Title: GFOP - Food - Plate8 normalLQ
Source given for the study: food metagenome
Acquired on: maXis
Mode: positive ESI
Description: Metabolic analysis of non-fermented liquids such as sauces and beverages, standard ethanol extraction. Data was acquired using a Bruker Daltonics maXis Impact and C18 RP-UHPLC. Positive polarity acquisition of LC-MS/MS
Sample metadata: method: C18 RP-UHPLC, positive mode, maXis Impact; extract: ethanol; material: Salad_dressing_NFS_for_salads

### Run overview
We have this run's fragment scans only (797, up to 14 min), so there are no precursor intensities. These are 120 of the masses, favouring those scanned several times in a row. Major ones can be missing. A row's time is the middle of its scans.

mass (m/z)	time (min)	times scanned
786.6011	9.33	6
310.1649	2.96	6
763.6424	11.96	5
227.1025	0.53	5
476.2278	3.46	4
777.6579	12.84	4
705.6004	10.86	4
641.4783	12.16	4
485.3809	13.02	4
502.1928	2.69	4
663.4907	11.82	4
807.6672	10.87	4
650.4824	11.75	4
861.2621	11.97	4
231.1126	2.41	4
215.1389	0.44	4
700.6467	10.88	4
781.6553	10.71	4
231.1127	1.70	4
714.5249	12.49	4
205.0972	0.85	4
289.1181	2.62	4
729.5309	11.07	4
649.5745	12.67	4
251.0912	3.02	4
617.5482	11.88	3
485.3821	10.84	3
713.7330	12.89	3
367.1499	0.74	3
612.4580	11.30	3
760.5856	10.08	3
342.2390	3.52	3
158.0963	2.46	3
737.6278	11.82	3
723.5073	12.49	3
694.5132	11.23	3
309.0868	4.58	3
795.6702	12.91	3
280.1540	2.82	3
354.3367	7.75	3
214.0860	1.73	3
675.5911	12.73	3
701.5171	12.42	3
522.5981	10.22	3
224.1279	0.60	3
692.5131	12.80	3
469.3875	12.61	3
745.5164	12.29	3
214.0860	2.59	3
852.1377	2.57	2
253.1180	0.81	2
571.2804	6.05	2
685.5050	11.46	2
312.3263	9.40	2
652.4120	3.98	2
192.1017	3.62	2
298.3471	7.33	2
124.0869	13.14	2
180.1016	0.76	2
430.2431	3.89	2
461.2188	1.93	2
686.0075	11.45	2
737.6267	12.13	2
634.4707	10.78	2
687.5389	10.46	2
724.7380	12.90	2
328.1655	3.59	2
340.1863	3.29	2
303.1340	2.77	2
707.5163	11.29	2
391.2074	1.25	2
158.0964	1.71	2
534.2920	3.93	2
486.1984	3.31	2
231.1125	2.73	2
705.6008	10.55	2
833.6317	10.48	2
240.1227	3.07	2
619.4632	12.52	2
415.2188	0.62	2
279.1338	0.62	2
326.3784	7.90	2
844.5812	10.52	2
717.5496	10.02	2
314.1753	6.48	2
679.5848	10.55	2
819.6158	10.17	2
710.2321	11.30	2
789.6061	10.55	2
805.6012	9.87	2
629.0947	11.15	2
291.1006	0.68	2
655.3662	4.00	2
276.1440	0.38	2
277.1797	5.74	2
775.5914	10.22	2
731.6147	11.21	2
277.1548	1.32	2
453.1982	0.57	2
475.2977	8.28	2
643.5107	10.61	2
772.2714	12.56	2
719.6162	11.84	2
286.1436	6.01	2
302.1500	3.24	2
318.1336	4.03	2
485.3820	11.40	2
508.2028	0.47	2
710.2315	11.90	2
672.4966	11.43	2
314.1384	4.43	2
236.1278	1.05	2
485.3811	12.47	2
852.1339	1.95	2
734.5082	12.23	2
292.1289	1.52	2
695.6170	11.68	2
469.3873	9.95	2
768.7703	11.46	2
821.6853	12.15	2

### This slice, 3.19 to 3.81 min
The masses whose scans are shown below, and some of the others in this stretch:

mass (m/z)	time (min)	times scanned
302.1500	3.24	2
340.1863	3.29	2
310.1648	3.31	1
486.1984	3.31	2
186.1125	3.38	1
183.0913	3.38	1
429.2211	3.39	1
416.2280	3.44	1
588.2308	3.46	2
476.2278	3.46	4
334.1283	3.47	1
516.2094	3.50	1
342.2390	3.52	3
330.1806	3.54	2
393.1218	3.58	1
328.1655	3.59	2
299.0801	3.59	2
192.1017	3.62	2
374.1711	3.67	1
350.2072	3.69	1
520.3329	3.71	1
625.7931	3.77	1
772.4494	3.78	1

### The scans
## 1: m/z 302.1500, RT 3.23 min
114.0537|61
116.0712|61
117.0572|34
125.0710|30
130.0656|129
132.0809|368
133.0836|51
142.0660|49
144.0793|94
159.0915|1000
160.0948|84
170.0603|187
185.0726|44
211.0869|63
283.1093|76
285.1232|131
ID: [M+H]+ of C16H19N3O3; probably trp-pro, NC(Cc1c[nH]c2ccccc12)C(=O)N1CCCC1C(=O)O or a near isomer. Likely class: Carboxylic acids and derivatives.
Fragment ions: m/z 285.1232 C16H17N2O3+; m/z 211.0869 C13H11N2O+; m/z 170.0603 C11H8NO+; m/z 159.0915 C10H11N2+; m/z 142.0660 C10H8N+; m/z 132.0809 C9H10N+; m/z 130.0656 C9H8N+; m/z 116.0712 C5H10NO2+

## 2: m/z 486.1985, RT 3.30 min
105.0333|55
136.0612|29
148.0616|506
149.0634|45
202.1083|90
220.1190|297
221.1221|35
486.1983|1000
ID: Best ion formula, uncertain: C23H28N5O7+.
Fragment ions: m/z 486.1983 precursor; m/z 220.1190 C10H14N5O+; m/z 202.1083 C10H12N5+; m/z 148.0616 C6H6N5+; m/z 105.0333 C7H5O+

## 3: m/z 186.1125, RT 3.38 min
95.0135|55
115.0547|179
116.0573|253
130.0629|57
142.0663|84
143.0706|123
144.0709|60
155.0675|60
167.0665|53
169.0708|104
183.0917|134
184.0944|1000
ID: Small ions: 143.0706 C7H11O3+. Formula: undetermined. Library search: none.

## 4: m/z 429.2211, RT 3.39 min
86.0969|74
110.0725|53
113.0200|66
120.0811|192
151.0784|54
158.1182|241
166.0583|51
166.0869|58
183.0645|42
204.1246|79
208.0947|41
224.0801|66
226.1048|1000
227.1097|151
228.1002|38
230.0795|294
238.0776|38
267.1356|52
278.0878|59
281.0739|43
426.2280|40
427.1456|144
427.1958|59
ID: Small ions: 120.0811 C8H10N+, 86.0969 C5H12N+. Formula: undetermined. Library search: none.

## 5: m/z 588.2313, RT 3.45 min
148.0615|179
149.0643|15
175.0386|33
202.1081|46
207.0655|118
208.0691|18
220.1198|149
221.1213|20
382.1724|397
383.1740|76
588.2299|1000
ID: Best ion formula, uncertain: C27H34N5O10+.
Fragment ions: m/z 588.2299 precursor; m/z 382.1724 C16H24N5O6+; m/z 220.1198 C10H14N5O+; m/z 175.0386 C10H7O3+; m/z 148.0615 C6H6N5+
Possible structures for C27H33N5O10 [M+H]+ (probability): COc1cc(C=CC(=O)OCC2OC(OCC(C)=CCNc3ncnc4nc[nH]c34)C(O)C(O)C2O)cc(OC)c1O (in silico), p=10%; something else, p=90%

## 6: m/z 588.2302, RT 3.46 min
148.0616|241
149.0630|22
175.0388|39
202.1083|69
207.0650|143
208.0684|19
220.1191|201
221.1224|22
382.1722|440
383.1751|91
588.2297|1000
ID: Best ion formula, uncertain: C27H34N5O10+.
Fragment ions: m/z 588.2297 precursor; m/z 382.1722 C16H24N5O6+; m/z 220.1191 C10H14N5O+; m/z 207.0650 C11H11O4+; m/z 202.1083 C10H12N5+; m/z 175.0388 C10H7O3+; m/z 148.0616 C6H6N5+
Possible structures for C27H33N5O10 [M+H]+ (probability): COc1cc(C=CC(=O)OCC2OC(OCC(C)=CCNc3ncnc4nc[nH]c34)C(O)C(O)C2O)cc(OC)c1O (in silico), p=10%; something else, p=90%

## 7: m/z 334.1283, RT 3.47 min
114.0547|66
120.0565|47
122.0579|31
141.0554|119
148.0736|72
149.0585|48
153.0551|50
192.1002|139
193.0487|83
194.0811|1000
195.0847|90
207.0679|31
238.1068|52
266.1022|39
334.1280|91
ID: Likely formula C17H19NO6 ([M+H]+, ion C17H20NO6+).
Fragment ions: m/z 334.1280 precursor; m/z 238.1068 C12H16NO4+; m/z 194.0811 C10H12NO3+; m/z 193.0487 C10H9O4+; m/z 153.0551 C8H9O3+; m/z 141.0554 C7H9O3+; m/z 114.0547 C5H8NO2+

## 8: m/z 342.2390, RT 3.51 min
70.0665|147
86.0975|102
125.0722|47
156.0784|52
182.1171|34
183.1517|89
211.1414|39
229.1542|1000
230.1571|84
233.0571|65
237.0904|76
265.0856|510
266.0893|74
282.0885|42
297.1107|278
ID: Likely formula C17H31N3O4 ([M+H]+, ion C17H32N3O4+).

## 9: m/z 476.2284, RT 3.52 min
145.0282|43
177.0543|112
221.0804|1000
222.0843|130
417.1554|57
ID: Best ion formula, uncertain: C25H34NO8+.
Fragment ions: m/z 417.1554 C22H25O8+; m/z 221.0804 C12H13O4+; m/z 177.0543 C10H9O3+; m/z 145.0282 C9H5O2+

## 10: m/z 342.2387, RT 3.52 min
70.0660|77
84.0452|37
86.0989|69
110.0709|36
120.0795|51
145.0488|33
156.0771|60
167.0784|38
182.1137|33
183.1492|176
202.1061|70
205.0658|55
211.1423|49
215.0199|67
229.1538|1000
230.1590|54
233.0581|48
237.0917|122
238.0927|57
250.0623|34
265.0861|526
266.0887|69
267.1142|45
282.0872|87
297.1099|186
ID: Likely formula C17H31N3O4 ([M+H]+, ion C17H32N3O4+).
Fragment ions: m/z 229.1538 C11H21N2O3+; m/z 183.1492 C10H19N2O+; m/z 156.0771 C6H10N3O2+; m/z 70.0660 C4H8N+
Possible structures for C17H31N3O4 [M+H]+ (probability): diprotin A, CCC(C)C(N)C(=O)N1CCCC1C(=O)NC(C(=O)O)C(C)CC, p=13%; Ile-Pro-Leu, CCC(C)C(N)C(=O)N1CCCC1C(=O)NC(CC(C)C)C(=O)O, p=5%; something else, p=82%

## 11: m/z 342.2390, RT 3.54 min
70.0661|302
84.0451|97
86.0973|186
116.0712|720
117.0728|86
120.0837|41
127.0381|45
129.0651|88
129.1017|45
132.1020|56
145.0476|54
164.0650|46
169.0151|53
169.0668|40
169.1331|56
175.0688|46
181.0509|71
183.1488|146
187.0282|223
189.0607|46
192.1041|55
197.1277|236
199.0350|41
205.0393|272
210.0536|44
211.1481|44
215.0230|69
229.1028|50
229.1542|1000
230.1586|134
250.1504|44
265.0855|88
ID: [M+H]+ of C17H31N3O4; probably diprotin A, CCC(C)C(N)C(=O)N1CCCC1C(=O)NC(C(=O)O)C(C)CC or a near isomer.
Fragment ions: m/z 229.1542 C11H21N2O3+; m/z 211.1481 C16H19+; m/z 197.1277 C10H17N2O2+; m/z 183.1488 C10H19N2O+; m/z 169.1331 C9H17N2O+; m/z 132.1020 C6H14NO2+; m/z 129.1017 C6H13N2O+; m/z 129.0651 C5H9N2O2+; m/z 127.0381 C6H7O3+; m/z 116.0712 C5H10NO2+; m/z 86.0973 C5H12N+; m/z 84.0451 C4H6NO+
Possible structures for C17H31N3O4 [M+H]+ (probability): diprotin A, CCC(C)C(N)C(=O)N1CCCC1C(=O)NC(C(=O)O)C(C)CC, p=23%; Leu-Pro-Ile, CCC(C)C(NC(=O)C1CCCN1C(=O)C(N)CC(C)C)C(=O)O, p=5%; Leu-Ile-Pro, CCC(C)C(NC(=O)C(N)CC(C)C)C(=O)N1CCCC1C(=O)O, p=4%; Ile-Ile-Pro, CCC(C)C(N)C(=O)NC(C(=O)N1CCCC1C(=O)O)C(C)CC, p=4%; something else, p=64%

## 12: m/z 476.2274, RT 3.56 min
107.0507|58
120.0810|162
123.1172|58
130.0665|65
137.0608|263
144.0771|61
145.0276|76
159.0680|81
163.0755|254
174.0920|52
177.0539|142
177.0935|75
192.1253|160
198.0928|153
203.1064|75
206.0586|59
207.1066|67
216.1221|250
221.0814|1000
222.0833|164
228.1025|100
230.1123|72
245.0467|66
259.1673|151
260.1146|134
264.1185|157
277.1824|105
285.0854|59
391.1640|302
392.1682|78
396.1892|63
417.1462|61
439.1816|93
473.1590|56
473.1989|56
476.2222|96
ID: Best ion formula, uncertain: C25H34NO8+.
Fragment ions: m/z 476.2222 precursor; m/z 391.1640 C20H25NO7+•; m/z 277.1824 C20H23N+•; m/z 228.1025 C14H14NO2+; m/z 221.0814 C12H13O4+; m/z 216.1221 C10H18NO4+; m/z 203.1064 C13H15O2+; m/z 177.0539 C10H9O3+; m/z 174.0920 C11H12NO+; m/z 163.0755 C10H11O2+; m/z 145.0276 C9H5O2+; m/z 123.1172 C9H15+

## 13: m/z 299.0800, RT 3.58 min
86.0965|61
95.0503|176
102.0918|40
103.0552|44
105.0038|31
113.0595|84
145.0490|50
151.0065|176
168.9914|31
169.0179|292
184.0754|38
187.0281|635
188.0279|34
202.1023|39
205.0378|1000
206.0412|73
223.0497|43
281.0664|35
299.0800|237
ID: Likely calcium adduct ion: CaC12H19O6+.

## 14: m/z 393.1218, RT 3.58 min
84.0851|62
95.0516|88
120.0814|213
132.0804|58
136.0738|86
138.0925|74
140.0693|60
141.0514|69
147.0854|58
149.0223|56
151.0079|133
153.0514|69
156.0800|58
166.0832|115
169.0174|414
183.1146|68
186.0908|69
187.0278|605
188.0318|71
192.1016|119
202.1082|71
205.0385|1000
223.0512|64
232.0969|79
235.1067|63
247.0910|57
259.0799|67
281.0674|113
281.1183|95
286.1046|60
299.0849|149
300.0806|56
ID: Small ions: 132.0804 C9H10N+, 120.0814 C8H10N+. Formula: undetermined. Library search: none.

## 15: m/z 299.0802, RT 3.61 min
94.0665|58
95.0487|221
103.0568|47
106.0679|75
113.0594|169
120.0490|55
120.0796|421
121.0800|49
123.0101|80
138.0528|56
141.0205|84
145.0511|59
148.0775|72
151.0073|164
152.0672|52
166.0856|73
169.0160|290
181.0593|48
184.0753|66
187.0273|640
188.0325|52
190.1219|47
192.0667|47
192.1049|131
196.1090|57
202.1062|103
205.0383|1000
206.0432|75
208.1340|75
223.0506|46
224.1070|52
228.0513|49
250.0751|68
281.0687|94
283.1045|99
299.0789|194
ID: Likely calcium adduct ion: CaC12H19O6+.

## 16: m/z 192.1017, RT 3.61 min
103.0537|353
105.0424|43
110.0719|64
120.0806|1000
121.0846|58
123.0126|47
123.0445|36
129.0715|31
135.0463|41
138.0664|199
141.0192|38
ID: Best ion formula, uncertain: C11H14NO2+. This spectrum alone may not be enough to confirm it.
Fragment ions: m/z 120.0806 C8H10N+; m/z 103.0537 C8H7+

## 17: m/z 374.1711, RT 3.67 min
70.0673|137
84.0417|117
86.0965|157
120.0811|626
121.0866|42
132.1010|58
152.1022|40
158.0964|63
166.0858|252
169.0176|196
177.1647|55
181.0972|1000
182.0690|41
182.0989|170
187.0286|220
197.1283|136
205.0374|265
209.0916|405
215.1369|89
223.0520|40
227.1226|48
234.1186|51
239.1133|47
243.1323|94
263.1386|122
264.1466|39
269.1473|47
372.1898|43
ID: Likely formula C19H23N3O5 ([M+H]+, ion C19H24N3O5+).
Fragment ions: m/z 263.1386 C14H19N2O3+; m/z 209.0916 C10H13N2O3+; m/z 205.0374 C10H7NO4+•; m/z 197.1283 C10H17N2O2+; m/z 181.0972 C9H13N2O2+; m/z 166.0858 C9H12NO2+; m/z 158.0964 C11H12N+; m/z 152.1022 C4H14N3O3+; m/z 132.1010 C6H14NO2+; m/z 120.0811 C8H10N+; m/z 86.0965 C5H12N+

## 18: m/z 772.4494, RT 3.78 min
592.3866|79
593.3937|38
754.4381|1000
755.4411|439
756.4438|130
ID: Likely formula C39H65NO14 ([M+H]+, ion C39H66NO14+).
Fragment ions: m/z 754.4381 C39H64NO13+

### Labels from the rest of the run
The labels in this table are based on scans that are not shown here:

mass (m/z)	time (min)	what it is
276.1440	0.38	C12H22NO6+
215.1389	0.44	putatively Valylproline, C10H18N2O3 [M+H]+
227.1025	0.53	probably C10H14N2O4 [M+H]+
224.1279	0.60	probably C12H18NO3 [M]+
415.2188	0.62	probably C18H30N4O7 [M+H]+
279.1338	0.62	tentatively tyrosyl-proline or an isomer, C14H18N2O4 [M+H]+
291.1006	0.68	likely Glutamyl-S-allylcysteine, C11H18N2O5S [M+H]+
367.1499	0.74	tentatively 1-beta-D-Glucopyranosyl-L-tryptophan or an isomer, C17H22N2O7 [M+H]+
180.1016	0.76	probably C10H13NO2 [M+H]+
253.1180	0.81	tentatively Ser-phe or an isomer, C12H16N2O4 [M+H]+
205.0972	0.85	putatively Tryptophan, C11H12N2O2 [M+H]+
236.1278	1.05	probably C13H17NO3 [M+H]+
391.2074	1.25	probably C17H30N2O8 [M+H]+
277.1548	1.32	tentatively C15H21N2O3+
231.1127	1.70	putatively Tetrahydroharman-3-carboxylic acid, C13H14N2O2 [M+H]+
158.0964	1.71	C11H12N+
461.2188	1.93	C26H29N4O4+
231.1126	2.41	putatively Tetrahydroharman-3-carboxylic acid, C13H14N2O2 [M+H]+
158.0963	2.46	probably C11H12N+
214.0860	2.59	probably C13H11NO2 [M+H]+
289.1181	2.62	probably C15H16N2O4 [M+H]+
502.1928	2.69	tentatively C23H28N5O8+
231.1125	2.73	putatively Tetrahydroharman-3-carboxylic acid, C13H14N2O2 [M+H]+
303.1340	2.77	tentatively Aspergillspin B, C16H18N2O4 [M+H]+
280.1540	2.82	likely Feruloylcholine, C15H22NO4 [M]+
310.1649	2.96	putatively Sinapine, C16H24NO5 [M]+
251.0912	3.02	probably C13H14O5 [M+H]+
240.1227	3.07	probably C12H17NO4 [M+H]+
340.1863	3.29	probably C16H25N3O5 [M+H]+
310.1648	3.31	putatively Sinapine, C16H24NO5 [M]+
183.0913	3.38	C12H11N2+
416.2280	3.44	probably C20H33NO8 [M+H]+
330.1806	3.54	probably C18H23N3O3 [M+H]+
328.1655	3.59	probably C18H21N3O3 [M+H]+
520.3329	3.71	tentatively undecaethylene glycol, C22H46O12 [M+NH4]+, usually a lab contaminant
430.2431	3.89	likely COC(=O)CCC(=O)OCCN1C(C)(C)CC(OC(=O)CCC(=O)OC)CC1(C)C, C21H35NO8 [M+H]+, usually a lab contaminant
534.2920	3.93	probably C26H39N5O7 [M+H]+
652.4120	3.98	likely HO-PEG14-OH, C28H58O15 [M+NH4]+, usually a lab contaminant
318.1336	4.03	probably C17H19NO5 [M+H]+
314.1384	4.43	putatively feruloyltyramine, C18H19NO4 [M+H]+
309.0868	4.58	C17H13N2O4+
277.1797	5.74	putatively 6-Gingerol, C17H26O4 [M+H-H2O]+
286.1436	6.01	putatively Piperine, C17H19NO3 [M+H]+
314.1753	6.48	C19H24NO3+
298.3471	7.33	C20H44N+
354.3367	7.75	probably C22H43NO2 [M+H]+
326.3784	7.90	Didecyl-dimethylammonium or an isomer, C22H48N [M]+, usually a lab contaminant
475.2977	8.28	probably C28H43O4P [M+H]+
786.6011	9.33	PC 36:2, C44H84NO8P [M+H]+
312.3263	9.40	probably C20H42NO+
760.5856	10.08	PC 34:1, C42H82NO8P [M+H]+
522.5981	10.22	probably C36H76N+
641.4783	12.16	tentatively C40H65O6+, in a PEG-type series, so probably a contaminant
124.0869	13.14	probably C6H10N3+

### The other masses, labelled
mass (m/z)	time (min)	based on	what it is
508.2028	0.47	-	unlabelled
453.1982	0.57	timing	probably [2M+H]+ of the molecule that gives 227.1025 (C10H14N2O4)
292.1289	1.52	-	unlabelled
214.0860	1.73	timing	probably [M+H-NH3]+ of the molecule that gives 231.1127 (putatively Tetrahydroharman-3-carboxylic acid)
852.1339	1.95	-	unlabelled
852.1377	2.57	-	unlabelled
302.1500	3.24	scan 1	likely trp-pro or an isomer, C16H19N3O3 [M+H]+
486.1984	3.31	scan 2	tentatively C23H28N5O7+
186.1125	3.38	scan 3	unlabelled
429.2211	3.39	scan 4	unlabelled
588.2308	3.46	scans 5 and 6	tentatively C27H34N5O10+
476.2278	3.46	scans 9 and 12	tentatively C25H34NO8+
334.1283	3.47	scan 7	probably C17H19NO6 [M+H]+
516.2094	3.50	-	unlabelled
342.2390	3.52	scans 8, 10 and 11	likely diprotin A or an isomer, C17H31N3O4 [M+H]+
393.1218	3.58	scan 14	unlabelled
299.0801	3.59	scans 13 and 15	probably a calcium adduct ion
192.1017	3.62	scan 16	tentatively C11H14NO2+
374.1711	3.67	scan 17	probably C19H23N3O5 [M+H]+
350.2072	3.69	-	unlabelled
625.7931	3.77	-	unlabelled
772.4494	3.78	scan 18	probably C39H65NO14 [M+H]+
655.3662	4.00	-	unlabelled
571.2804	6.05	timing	probably [2M+H]+ of the molecule that gives 286.1436 (putatively Piperine)
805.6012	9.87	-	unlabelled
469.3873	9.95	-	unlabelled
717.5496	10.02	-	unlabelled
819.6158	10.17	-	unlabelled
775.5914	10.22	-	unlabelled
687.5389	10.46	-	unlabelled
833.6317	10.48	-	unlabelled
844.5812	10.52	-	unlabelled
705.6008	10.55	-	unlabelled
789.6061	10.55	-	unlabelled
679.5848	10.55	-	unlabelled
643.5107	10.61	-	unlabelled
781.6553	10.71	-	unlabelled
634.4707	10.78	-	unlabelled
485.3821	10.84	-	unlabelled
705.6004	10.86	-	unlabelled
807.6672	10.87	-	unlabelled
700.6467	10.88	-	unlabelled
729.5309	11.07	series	probably a PEG-type polymer or detergent, one of a series 44.026 Da apart in neutral mass
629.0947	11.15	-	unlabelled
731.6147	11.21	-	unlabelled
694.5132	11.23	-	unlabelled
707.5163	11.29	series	probably a PEG-type polymer or detergent, one of a series 44.026 Da apart in neutral mass
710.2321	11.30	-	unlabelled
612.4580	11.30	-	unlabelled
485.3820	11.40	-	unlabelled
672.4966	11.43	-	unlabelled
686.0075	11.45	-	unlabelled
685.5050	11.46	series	probably a PEG-type polymer or detergent, one of a series 44.026 Da apart in neutral mass
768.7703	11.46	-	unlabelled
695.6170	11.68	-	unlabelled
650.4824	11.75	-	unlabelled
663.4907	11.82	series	probably a PEG-type polymer or detergent, one of a series 44.026 Da apart in neutral mass
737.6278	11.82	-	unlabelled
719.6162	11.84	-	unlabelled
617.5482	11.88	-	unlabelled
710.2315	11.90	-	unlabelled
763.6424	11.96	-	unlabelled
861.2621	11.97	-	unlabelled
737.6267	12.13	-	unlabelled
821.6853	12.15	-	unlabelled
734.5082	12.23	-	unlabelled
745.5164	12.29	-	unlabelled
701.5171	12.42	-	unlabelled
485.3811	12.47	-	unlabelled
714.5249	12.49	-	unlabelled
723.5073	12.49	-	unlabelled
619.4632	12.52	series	probably a PEG-type polymer or detergent, one of a series 44.026 Da apart in neutral mass
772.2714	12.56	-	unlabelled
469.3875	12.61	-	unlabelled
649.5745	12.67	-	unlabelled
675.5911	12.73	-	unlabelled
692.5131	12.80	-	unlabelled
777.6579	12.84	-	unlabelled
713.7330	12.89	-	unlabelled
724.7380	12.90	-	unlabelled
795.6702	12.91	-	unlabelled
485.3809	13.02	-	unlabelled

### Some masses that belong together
- At 0.53 min, 2 masses probably come from one molecule, C10H14N2O4: 227.1025 [M+H]+ and 453.1982 [2M+H]+.
- At 1.70 min, 2 masses probably come from one molecule, putatively Tetrahydroharman-3-carboxylic acid (C13H14N2O2): 231.1127 [M+H]+ and 214.0860 [M+H-NH3]+.
- At 6.01 min, 2 masses probably come from one molecule, putatively Piperine (C17H19NO3): 286.1436 [M+H]+ and 571.2804 [2M+H]+.